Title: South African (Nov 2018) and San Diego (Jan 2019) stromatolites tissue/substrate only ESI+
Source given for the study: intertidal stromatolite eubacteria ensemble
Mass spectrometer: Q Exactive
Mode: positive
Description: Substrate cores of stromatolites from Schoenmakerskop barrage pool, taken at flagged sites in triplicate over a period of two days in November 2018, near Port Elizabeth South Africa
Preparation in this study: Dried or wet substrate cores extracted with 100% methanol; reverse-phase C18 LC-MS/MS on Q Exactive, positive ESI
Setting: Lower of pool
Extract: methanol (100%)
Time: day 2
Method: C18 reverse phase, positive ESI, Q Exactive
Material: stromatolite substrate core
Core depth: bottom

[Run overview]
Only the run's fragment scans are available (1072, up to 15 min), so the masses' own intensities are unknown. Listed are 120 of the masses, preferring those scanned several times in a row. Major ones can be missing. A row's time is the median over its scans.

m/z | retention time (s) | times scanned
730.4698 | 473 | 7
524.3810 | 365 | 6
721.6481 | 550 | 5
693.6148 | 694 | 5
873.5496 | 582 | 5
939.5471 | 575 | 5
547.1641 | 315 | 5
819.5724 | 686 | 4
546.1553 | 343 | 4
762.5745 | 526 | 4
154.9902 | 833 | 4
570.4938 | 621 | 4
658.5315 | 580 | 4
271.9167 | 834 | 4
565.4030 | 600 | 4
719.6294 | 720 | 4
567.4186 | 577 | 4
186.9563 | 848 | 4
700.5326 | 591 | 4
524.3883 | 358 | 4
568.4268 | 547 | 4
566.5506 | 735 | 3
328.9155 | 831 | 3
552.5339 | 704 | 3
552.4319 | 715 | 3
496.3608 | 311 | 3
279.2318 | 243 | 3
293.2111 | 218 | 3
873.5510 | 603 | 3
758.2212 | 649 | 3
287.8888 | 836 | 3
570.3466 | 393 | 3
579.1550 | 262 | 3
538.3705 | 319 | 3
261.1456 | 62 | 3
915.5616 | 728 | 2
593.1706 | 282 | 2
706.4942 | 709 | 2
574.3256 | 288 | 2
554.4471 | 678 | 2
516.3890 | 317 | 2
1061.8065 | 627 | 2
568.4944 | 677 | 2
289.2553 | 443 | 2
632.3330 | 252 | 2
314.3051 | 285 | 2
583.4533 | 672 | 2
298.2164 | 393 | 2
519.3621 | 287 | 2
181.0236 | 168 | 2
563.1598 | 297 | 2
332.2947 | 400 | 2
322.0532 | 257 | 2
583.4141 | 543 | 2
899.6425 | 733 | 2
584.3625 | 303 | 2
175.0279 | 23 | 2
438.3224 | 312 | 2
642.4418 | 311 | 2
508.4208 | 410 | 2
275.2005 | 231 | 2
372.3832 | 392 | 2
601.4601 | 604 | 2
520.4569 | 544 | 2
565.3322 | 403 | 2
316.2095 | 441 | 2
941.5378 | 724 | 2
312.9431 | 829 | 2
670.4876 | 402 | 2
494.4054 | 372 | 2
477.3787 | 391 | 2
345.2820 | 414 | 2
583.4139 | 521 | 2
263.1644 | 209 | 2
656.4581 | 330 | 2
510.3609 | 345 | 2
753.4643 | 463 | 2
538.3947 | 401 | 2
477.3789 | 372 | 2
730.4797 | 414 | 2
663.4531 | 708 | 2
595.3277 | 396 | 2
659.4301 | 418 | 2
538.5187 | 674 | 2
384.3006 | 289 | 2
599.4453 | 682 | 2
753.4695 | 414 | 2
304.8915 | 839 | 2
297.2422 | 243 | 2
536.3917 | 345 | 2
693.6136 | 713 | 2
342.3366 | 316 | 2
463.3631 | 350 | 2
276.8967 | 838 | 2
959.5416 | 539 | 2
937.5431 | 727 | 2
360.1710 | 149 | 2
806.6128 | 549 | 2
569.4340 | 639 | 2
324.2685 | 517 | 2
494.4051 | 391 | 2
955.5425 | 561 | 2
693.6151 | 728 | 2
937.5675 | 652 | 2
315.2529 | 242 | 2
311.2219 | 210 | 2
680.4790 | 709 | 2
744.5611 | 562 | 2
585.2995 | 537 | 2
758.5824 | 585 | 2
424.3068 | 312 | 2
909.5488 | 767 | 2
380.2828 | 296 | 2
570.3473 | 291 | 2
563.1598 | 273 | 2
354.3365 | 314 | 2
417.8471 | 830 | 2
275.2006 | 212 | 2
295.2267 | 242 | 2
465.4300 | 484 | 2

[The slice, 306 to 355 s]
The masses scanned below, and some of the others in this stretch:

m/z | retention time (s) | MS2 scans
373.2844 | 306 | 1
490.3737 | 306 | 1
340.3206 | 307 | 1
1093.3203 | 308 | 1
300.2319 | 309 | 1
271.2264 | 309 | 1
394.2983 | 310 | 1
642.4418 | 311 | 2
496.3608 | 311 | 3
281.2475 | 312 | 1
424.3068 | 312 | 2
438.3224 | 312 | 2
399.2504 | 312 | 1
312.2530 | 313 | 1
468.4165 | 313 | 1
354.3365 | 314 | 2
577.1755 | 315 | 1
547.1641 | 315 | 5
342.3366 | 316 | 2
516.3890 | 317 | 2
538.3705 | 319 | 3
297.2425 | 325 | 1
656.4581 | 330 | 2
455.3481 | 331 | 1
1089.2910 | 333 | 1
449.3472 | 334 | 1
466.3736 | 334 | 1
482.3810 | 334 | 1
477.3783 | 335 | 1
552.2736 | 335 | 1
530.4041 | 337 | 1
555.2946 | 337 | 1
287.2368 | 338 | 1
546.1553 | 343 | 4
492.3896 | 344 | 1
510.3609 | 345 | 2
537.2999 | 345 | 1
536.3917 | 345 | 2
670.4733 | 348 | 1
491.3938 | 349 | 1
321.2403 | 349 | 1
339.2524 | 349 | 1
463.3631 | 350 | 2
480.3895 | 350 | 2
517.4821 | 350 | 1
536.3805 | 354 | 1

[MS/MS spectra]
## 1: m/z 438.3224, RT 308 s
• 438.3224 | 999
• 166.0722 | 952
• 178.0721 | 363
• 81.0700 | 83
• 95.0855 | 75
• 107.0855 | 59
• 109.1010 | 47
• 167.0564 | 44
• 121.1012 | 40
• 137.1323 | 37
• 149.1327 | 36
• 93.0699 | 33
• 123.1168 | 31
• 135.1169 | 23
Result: C26H40N5O+; most likely C26H39N5O as [M+H]+. No structure assigned. Class: Prenol lipids.
Structure candidates for C26H39N5O [M+H]+, most likely first: C=C1CCC2C(C)(C)CCCC2(C)C1CCC(C)=CCn1c(=O)n(C)c2ncnc(N)c21 (14%); CC(=CCn1c(=O)n(C)c2ncnc(N)c21)CCC1(C)C(C)CCC2(C)C(C)=CCCC21 (9%); C=C1CCC2C(C)(C)CCCC2(C)C1CCC(C)=CCn1c[n+](C)c2ncnc(N[O-])c21 (4%); not listed (73%)
Peak formulas, by exact mass: 81.0700 = C6H9+; 95.0855 = C7H11+; 107.0855 = C8H11+; 109.1010 = C8H13+; 121.1012 = C9H13+; 166.0722 = C6H8N5O+; 178.0721 = C7H8N5O+; 438.3224 = C26H40N5O+ (precursor)

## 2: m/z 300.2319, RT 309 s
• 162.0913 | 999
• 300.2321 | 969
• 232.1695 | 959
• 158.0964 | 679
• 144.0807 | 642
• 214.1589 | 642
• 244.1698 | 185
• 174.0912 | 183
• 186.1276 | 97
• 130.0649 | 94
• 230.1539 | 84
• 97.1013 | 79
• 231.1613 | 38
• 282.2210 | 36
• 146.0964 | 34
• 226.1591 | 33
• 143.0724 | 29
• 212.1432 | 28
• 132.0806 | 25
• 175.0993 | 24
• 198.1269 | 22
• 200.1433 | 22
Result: Ion formula C20H30NO+; adduct and structure open.
Peak formulas, by exact mass: 97.1013 = C7H13+; 130.0649 = C9H8N+; 144.0807 = C10H10N+; 158.0964 = C11H12N+; 162.0913 = C10H12NO+; 174.0912 = C11H12NO+; 186.1276 = C13H16N+; 214.1589 = C15H20N+ loss of C5H10O; 230.1539 = C15H20NO+ loss of C5H10; 232.1695 = C15H22NO+ loss of C5H8; 244.1698 = C16H22NO+ loss of C4H8; 300.2321 = C20H30NO+ (precursor)

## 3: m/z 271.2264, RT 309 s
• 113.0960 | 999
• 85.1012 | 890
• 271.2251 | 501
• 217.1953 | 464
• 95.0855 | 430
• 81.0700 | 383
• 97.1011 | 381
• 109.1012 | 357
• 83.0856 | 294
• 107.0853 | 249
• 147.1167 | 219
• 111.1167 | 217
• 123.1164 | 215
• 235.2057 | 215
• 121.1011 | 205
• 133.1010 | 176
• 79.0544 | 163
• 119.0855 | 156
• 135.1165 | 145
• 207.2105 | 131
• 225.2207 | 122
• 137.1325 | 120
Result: C16H31O3+; most likely C16H30O3 as [M+H]+. No structure assigned.
Structure candidates for C16H30O3 [M+H]+, most likely first: 10-keto palmitic acid, CCCCCCC(=O)CCCCCCCCC(=O)O (27%); not listed (73%)
Peak formulas, by exact mass: 79.0544 = C6H7+; 81.0700 = C6H9+; 83.0856 = C6H11+; 85.1012 = C6H13+; 95.0855 = C7H11+; 97.1011 = C7H13+; 107.0853 = C8H11+; 109.1012 = C8H13+; 111.1167 = C8H15+; 113.0960 = C7H13O+; 119.0855 = C9H11+; 121.1011 = C9H13+; 123.1164 = C9H15+; 133.1010 = C10H13+; 135.1165 = C10H15+; 137.1325 = C10H17+; 147.1167 = C11H15+; 207.2105 = C15H27+ loss of CH2O2 + H2O; 217.1953 = C16H25+ loss of 3 H2O; 225.2207 = C15H29O+ loss of CH2O2; 235.2057 = C16H27O+ loss of 2 H2O; 271.2251 = C16H31O3+ (precursor)

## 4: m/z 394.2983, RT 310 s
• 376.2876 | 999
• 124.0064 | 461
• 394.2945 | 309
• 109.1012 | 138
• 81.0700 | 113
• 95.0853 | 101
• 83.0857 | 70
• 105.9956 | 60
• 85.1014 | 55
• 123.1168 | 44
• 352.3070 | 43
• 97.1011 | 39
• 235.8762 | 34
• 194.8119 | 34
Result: Best ion formula, uncertain: C20H44NO4S+.
Structure candidates for C20H43NO4S [M+H]+, most likely first: 2-(2-hydroxyoctadecylamino)ethanesulfonic acid, CCCCCCCCCCCCCCCCC(O)CNCCS(=O)(=O)O (11%); not listed (89%)
Peak formulas, by exact mass: 81.0700 = C6H9+; 83.0857 = C6H11+; 85.1014 = C6H13+; 95.0853 = C7H11+; 105.9956 = C2H4NO2S+; 109.1012 = C8H13+; 123.1168 = C9H15+; 124.0064 = C2H6NO3S+; 376.2876 = C20H42NO3S+ loss of H2O; 394.2945 = C20H44NO4S+ (precursor)

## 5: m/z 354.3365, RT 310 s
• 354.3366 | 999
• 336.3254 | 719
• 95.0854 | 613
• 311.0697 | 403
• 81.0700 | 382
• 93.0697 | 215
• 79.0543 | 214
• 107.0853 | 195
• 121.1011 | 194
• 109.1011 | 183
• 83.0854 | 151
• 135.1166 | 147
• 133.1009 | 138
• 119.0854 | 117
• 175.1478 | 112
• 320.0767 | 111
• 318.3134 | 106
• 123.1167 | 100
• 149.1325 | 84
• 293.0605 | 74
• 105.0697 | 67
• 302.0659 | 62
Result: C22H44NO2+; most likely C22H43NO2 as [M+H]+. No structure assigned.
Peak formulas, by exact mass: 79.0543 = C6H7+; 81.0700 = C6H9+; 83.0854 = C6H11+; 93.0697 = C7H9+; 95.0854 = C7H11+; 105.0697 = C8H9+; 107.0853 = C8H11+; 109.1011 = C8H13+; 119.0854 = C9H11+; 121.1011 = C9H13+; 123.1167 = C9H15+; 133.1009 = C10H13+; 135.1166 = C10H15+; 149.1325 = C11H17+; 175.1478 = C13H19+; 336.3254 = C22H42NO+ loss of H2O; 354.3366 = C22H44NO2+ (precursor)

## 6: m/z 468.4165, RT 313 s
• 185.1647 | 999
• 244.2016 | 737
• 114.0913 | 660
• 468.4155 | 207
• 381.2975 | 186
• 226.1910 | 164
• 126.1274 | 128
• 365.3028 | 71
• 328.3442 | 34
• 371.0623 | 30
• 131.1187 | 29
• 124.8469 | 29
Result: Formula candidates: C27H54N3O3+, score 0.59. Top candidate: [M+H]+ of C27H53N3O3. Assuming C27H54N3O3+: peaks explained: 244.2016 C12H26N3O2+, 226.1910 C12H24N3O+, 185.1647 C10H21N2O+, 126.1274 C8H16N+, 114.0913 C6H12NO+. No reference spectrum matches.

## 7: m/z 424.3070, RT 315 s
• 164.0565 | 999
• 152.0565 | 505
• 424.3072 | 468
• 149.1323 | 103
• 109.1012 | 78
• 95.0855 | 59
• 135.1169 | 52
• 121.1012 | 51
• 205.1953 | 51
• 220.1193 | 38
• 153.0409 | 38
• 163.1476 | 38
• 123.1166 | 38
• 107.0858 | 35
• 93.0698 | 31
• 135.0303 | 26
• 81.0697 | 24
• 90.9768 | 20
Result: Best ion formula, uncertain: C25H38N5O+.
Structure candidates for C25H37N5O [M+H]+, most likely first: C=C1CCCC2C1(C)CCC(C)C2(C)CCC1(C)CCn2cnc3ncnc(c32)N1O (17%); C=C1CCC2C(C)(C)CCCC2(C)C1CCC(C)=CCn1c(=O)[nH]c2ncnc(N)c21 (in silico) (6%); not listed (77%)
Peak formulas, by exact mass: 95.0855 = C7H11+; 109.1012 = C8H13+; 121.1012 = C9H13+; 135.1169 = C10H15+; 149.1323 = C11H17+; 152.0565 = C5H6N5O+; 164.0565 = C6H6N5O+; 205.1953 = C15H25+; 424.3072 = C25H38N5O+ (precursor)

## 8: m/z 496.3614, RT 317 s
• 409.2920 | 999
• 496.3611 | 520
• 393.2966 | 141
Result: Best ion formula, uncertain: C26H51NNaO6+. This scan alone may not settle the call.
Peak formulas, by exact mass: 393.2966 = C22H42NaO4+; 409.2920 = C22H42NaO5+ loss of C4H9NO; 496.3611 = C26H51NNaO6+ (precursor)

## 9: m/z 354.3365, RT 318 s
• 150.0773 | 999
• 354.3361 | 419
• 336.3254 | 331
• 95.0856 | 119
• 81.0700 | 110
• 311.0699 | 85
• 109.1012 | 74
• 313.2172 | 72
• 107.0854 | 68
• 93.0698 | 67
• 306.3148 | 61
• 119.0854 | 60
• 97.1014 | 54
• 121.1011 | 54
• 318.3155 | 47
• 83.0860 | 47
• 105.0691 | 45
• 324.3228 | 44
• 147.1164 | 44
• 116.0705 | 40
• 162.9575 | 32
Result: Best ion formula, uncertain: C22H44NO2+.

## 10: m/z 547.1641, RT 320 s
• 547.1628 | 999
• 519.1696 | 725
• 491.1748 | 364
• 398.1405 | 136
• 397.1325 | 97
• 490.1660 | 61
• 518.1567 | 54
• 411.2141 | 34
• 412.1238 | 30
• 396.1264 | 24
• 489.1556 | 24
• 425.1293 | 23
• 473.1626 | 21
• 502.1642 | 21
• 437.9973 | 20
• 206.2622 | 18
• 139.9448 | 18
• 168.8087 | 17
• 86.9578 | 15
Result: Losses from the precursor: CO to 519.1696. Formula candidates: C21H32NaO15+, score 0.18. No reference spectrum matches.

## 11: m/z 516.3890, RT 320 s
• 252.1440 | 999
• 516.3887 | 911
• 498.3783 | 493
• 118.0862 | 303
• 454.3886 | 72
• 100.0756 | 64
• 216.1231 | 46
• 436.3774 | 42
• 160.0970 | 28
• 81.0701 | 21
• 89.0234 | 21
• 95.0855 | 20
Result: [M+H]+ of C28H53NO7; a weak lead is LDGCC 18:1, CCCCCCCCC=CCCCCCCCC(=O)OCC(O)COC(OCC[N+](C)(C)C)C(=O)[O-] or something close to it.
Structure candidates for C28H53NO7 [M+H]+, most likely first: LDGCC 18:1, CCCCCCCCC=CCCCCCCCC(=O)OCC(O)COC(OCC[N+](C)(C)C)C(=O)[O-] (28%); not listed (72%)
Peak formulas, by exact mass: 100.0756 = C5H10NO+; 118.0862 = C5H12NO2+; 216.1231 = C10H18NO4+; 252.1440 = C10H22NO6+; 436.3774 = C27H50NO3+ loss of CH4O4; 454.3886 = C27H52NO4+ loss of CH2O3; 498.3783 = C28H52NO6+ loss of H2O; 516.3887 = C28H54NO7+ (precursor)

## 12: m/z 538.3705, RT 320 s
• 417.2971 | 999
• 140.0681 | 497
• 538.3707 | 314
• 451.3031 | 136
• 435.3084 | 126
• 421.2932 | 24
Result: Appears at about the same time as scan 11, and together they fit one molecule, C28H53NO7, as [M+H]+ there and [M+Na]+ here. That would make the ion C28H53NNaO7+.
Peak formulas, by exact mass: 140.0681 = C5H11NNaO2+; 417.2971 = C24H42NaO4+; 451.3031 = C24H44NaO6+ loss of C4H9NO; 538.3707 = C28H53NNaO7+ (precursor)

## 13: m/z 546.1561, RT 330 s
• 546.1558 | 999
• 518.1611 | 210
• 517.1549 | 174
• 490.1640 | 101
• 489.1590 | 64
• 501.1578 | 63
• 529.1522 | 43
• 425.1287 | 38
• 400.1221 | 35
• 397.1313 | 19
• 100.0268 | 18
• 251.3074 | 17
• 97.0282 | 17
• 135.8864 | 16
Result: Losses from the precursor: CO to 518.1611. Low-mass fragments fit 97.0282 C5H5O2+. No formula scored well. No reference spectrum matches.

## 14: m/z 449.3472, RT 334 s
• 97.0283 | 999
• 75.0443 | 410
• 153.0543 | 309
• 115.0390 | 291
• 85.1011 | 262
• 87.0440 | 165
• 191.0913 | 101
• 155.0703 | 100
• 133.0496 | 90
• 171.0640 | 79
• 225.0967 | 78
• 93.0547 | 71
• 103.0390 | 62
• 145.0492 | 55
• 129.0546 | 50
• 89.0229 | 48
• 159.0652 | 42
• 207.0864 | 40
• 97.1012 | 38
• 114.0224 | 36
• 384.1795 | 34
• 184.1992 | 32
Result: [M+H]+ of C24H48O7; a weak lead is CCCCCCCCCCCCCCCCOCC(O)COC1C(O)C(O)C(O)C1O or something close to it.
Structure candidates for C24H48O7 [M+H]+, most likely first: CCCCCCCCCCCCCCCCOCC(O)COC1C(O)C(O)C(O)C1O (21%); CCCCCC(C)CCCCCCCCCOCC(O)COC1C(O)C(O)C(O)C1O (5%); not listed (74%)
Peak formulas, by exact mass: 75.0443 = C3H7O2+; 85.1011 = C6H13+; 87.0440 = C4H7O2+; 89.0229 = C3H5O3+; 93.0547 = C3H9O3+; 97.0283 = C5H5O2+; 103.0390 = C4H7O3+; 115.0390 = C5H7O3+; 129.0546 = C6H9O3+; 133.0496 = C5H9O4+; 145.0492 = C6H9O4+; 153.0543 = C8H9O3+; 155.0703 = C8H11O3+; 159.0652 = C7H11O4+; 191.0913 = C8H15O5+; 207.0864 = C8H15O6+; 225.0967 = C8H17O7+

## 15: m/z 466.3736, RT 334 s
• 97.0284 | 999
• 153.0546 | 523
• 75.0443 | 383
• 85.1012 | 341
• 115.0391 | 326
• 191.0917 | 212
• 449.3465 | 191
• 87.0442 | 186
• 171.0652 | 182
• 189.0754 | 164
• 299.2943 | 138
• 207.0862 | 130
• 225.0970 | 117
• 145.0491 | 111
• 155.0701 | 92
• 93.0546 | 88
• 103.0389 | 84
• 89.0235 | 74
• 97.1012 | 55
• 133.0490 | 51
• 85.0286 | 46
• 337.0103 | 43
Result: Elutes with scan 14, and the two masses fit one molecule, C24H48O7, as [M+H]+ there and [M+NH4]+ here. That would make the ion C24H52NO7+.
Structure candidates for C24H48O7 [M+NH4]+, most likely first: 2-(hydroxymethyl)-6-(3-hydroxyoctadecoxy)oxane-3,4,5-triol, CCCCCCCCCCCCCCCC(O)CCOC1OC(CO)C(O)C(O)C1O (13%); CCCCCCCCCCCCCCCCOCC(O)COC1OC(CO)C(O)C1O (12%); CCCCCCCCCCCCCCCCOCC(O)COC1C(O)C(O)C(O)C1O (9%); 2-(2-hexadecoxyethoxy)-6-(hydroxymethyl)oxane-3,4,5-triol, CCCCCCCCCCCCCCCCOCCOC1OC(CO)C(O)C(O)C1O (7%); octadecyl (2R,3S,4R,5R)-2,3,4,5,6-pentahydroxyhexanoate, CCCCCCCCCCCCCCCCCCOC(=O)C(O)C(O)C(O)C(O)CO (6%); not listed (53%)
Peak formulas, by exact mass: 75.0443 = C3H7O2+; 85.0286 = C4H5O2+; 85.1012 = C6H13+; 87.0442 = C4H7O2+; 89.0235 = C3H5O3+; 93.0546 = C3H9O3+; 97.0284 = C5H5O2+; 97.1012 = C7H13+; 103.0389 = C4H7O3+; 115.0391 = C5H7O3+; 133.0490 = C5H9O4+; 145.0491 = C6H9O4+; 153.0546 = C8H9O3+; 155.0701 = C8H11O3+; 171.0652 = C8H11O4+; 189.0754 = C8H13O5+; 191.0917 = C8H15O5+; 207.0862 = C8H15O6+; 225.0970 = C8H17O7+; 299.2943 = C19H39O2+; 449.3465 = C24H49O7+ loss of NH3

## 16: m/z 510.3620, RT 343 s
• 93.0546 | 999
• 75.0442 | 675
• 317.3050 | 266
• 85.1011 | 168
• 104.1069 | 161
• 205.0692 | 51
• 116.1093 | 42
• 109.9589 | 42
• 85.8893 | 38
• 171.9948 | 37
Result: Best ion formula, uncertain: C25H52NO9+.
Structure candidates for C25H48O9 [M+NH4]+, most likely first: Kribelloside D, CC(C)CCCCCCCCCCCCCOCC(O)COC1OC(C(=O)O)C(O)C(O)C1O (12%); CCCCCCCCCCCCCCCCOCC(O)COC1OC(C(=O)O)C(O)C(O)C1O (in silico) (3%); not listed (85%)
Peak formulas, by exact mass: 75.0442 = C3H7O2+; 85.1011 = C6H13+; 93.0546 = C3H9O3+; 317.3050 = C19H41O3+

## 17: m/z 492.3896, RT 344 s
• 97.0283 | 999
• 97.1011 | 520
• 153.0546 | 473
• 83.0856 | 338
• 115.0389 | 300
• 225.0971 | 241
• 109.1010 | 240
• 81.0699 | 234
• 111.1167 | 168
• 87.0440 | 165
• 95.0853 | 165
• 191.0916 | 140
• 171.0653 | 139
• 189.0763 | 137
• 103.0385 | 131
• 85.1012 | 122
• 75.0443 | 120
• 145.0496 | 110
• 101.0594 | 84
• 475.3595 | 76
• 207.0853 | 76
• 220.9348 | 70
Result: Best ion formula, uncertain: C26H54NO7+.
Peak formulas, by exact mass: 75.0443 = C3H7O2+; 81.0699 = C6H9+; 83.0856 = C6H11+; 85.1012 = C6H13+; 87.0440 = C4H7O2+; 95.0853 = C7H11+; 97.0283 = C5H5O2+; 97.1011 = C7H13+; 101.0594 = C5H9O2+; 103.0385 = C4H7O3+; 109.1010 = C8H13+; 111.1167 = C8H15+; 115.0389 = C5H7O3+; 145.0496 = C6H9O4+; 153.0546 = C8H9O3+; 171.0653 = C8H11O4+; 189.0763 = C8H13O5+; 191.0916 = C8H15O5+; 207.0853 = C8H15O6+; 225.0971 = C8H17O7+

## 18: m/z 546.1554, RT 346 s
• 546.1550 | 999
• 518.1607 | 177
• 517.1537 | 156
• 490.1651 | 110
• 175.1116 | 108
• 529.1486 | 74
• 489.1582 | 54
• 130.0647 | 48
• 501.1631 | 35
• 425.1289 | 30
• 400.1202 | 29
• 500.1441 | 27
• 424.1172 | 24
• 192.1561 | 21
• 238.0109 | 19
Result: Losses from the precursor: CO to 518.1607. Low-mass fragments fit 130.0647 C9H8N+. No formula scored well. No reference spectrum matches.

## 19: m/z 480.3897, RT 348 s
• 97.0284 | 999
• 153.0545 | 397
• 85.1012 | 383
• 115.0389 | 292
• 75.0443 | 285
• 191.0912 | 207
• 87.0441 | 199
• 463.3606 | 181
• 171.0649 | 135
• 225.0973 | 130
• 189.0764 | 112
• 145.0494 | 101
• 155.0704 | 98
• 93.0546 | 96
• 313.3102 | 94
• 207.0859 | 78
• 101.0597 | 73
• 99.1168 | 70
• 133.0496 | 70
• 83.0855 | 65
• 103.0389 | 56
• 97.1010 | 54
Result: [M+NH4]+ of C25H50O7; a weak lead is sacrotride A, CCCCCCC(C)CCCCCCCCCOCC(O)COC1C(O)C(O)C(O)C1O or something close to it.
Structure candidates for C25H50O7 [M+NH4]+, most likely first: sacrotride A, CCCCCCC(C)CCCCCCCCCOCC(O)COC1C(O)C(O)C(O)C1O (39%); CC(C)CCCCCCCCCCCCCCOCC(O)COC1C(O)C(O)C(O)C1O (9%); not listed (52%)
Peak formulas, by exact mass: 75.0443 = C3H7O2+; 83.0855 = C6H11+; 85.1012 = C6H13+; 87.0441 = C4H7O2+; 93.0546 = C3H9O3+; 97.0284 = C5H5O2+; 97.1010 = C7H13+; 99.1168 = C7H15+; 101.0597 = C5H9O2+; 103.0389 = C4H7O3+; 115.0389 = C5H7O3+; 133.0496 = C5H9O4+; 145.0494 = C6H9O4+; 153.0545 = C8H9O3+; 155.0704 = C8H11O3+; 171.0649 = C8H11O4+; 189.0764 = C8H13O5+; 191.0912 = C8H15O5+; 207.0859 = C8H15O6+; 225.0973 = C8H17O7+; 313.3102 = C20H41O2+; 463.3606 = C25H51O7+ loss of NH3

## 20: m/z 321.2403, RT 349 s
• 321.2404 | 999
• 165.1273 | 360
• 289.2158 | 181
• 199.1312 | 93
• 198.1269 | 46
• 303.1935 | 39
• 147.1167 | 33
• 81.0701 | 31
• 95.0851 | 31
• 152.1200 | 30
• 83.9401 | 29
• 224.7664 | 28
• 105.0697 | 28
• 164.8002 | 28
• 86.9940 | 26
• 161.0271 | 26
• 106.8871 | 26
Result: C18H34NaO3+; most likely C18H34O3 as [M+Na]+. No structure assigned. This ion alone may not settle the call.
Peak formulas, by exact mass: 81.0701 = C6H9+; 95.0851 = C7H11+; 105.0697 = C8H9+; 147.1167 = C11H15+; 165.1273 = C11H17O+; 199.1312 = C9H20NaO3+; 321.2404 = C18H34NaO3+ (precursor)

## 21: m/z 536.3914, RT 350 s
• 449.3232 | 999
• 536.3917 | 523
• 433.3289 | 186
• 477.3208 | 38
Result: Best ion formula, uncertain: C29H55NNaO6+. This scan alone may not settle the call.
Peak formulas, by exact mass: 433.3289 = C25H46NaO4+; 449.3232 = C25H46NaO5+ loss of C4H9NO; 536.3917 = C29H55NNaO6+ (precursor)

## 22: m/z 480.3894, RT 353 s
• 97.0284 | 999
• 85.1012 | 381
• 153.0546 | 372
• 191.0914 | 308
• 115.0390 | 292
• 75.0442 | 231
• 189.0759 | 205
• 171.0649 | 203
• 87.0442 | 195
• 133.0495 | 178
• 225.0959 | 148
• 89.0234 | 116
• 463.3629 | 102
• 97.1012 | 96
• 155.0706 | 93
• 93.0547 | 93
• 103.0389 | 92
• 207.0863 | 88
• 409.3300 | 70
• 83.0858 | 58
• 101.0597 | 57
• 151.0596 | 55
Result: [M+NH4]+ of C25H50O7; a weak lead is sacrotride A, CCCCCCC(C)CCCCCCCCCOCC(O)COC1C(O)C(O)C(O)C1O or something close to it.
Structure candidates for C25H50O7 [M+NH4]+, most likely first: sacrotride A, CCCCCCC(C)CCCCCCCCCOCC(O)COC1C(O)C(O)C(O)C1O (39%); CC(C)CCCCCCCCCCCCCCOCC(O)COC1C(O)C(O)C(O)C1O (9%); not listed (52%)
Peak formulas, by exact mass: 75.0442 = C3H7O2+; 83.0858 = C6H11+; 85.1012 = C6H13+; 87.0442 = C4H7O2+; 89.0234 = C3H5O3+; 93.0547 = C3H9O3+; 97.0284 = C5H5O2+; 97.1012 = C7H13+; 101.0597 = C5H9O2+; 103.0389 = C4H7O3+; 115.0390 = C5H7O3+; 133.0495 = C5H9O4+; 151.0596 = C5H11O5+; 153.0546 = C8H9O3+; 155.0706 = C8H11O3+; 171.0649 = C8H11O4+; 189.0759 = C8H13O5+; 191.0914 = C8H15O5+; 207.0863 = C8H15O6+; 225.0959 = C8H17O7+; 409.3300 = C25H45O4+; 463.3629 = C25H51O7+ loss of NH3

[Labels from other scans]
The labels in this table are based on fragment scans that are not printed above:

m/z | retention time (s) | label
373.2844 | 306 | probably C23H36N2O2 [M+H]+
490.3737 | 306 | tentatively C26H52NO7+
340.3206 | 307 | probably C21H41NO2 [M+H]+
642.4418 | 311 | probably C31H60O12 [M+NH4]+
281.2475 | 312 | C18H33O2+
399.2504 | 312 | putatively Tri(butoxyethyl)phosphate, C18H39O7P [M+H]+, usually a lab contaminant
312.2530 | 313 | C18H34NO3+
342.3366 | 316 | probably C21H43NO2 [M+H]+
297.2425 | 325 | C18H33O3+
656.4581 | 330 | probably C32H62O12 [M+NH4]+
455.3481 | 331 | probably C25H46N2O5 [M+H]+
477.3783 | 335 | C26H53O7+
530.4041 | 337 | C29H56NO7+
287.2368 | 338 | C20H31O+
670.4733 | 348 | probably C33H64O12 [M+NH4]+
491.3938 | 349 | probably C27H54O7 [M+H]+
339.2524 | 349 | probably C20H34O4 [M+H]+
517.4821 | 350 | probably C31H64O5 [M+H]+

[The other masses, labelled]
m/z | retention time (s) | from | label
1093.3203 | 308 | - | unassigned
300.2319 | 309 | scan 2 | C20H30NO+
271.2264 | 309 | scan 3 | probably C16H30O3 [M+H]+
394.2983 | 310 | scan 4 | tentatively C20H44NO4S+
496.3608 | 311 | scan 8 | tentatively C26H51NNaO6+
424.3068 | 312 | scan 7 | tentatively C25H38N5O+
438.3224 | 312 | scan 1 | probably C26H39N5O [M+H]+
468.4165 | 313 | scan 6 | unassigned
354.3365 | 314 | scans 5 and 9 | probably C22H43NO2 [M+H]+
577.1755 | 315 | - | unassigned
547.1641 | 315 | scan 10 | unassigned
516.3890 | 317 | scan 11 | tentatively LDGCC 18:1 or an isomer, C28H53NO7 [M+H]+
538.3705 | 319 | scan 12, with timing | probably [M+Na]+ of the molecule that gives 516.3890 (tentatively LDGCC 18:1 or an isomer)
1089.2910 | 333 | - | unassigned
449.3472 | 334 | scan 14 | tentatively CCCCCCCCCCCCCCCCOCC(O)COC1C(O)C(O)C(O)C1O or an isomer, C24H48O7 [M+H]+
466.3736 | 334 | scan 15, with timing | probably [M+NH4]+ of the molecule that gives 449.3472 (tentatively CCCCCCCCCCCCCCCCOCC(O)COC1C(O)C(O)C(O)C1O or an isomer)
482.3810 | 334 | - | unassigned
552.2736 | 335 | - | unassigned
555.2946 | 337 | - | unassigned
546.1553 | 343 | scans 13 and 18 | unassigned
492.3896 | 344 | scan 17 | tentatively C26H54NO7+
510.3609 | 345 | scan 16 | tentatively C25H52NO9+
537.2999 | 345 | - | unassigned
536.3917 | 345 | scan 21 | tentatively C29H55NNaO6+
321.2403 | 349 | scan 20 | probably C18H34O3 [M+Na]+
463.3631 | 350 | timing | probably [M+H]+ of the molecule that gives 480.3895 (tentatively sacrotride A or an isomer)
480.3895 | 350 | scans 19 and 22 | tentatively sacrotride A or an isomer, C25H50O7 [M+NH4]+
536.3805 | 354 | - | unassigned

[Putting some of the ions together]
- At 317 s, 2 masses probably come from one molecule, tentatively LDGCC 18:1 or an isomer (C28H53NO7): 516.3890 [M+H]+ and 538.3705 [M+Na]+.
- At 334 s, 2 masses probably come from one molecule, tentatively CCCCCCCCCCCCCCCCOCC(O)COC1C(O)C(O)C(O)C1O or an isomer (C24H48O7): 449.3472 [M+H]+ and 466.3736 [M+NH4]+.
- At 350 s, 2 masses probably come from one molecule, tentatively sacrotride A or an isomer (C25H50O7): 480.3895 [M+NH4]+ and 463.3631 [M+H]+.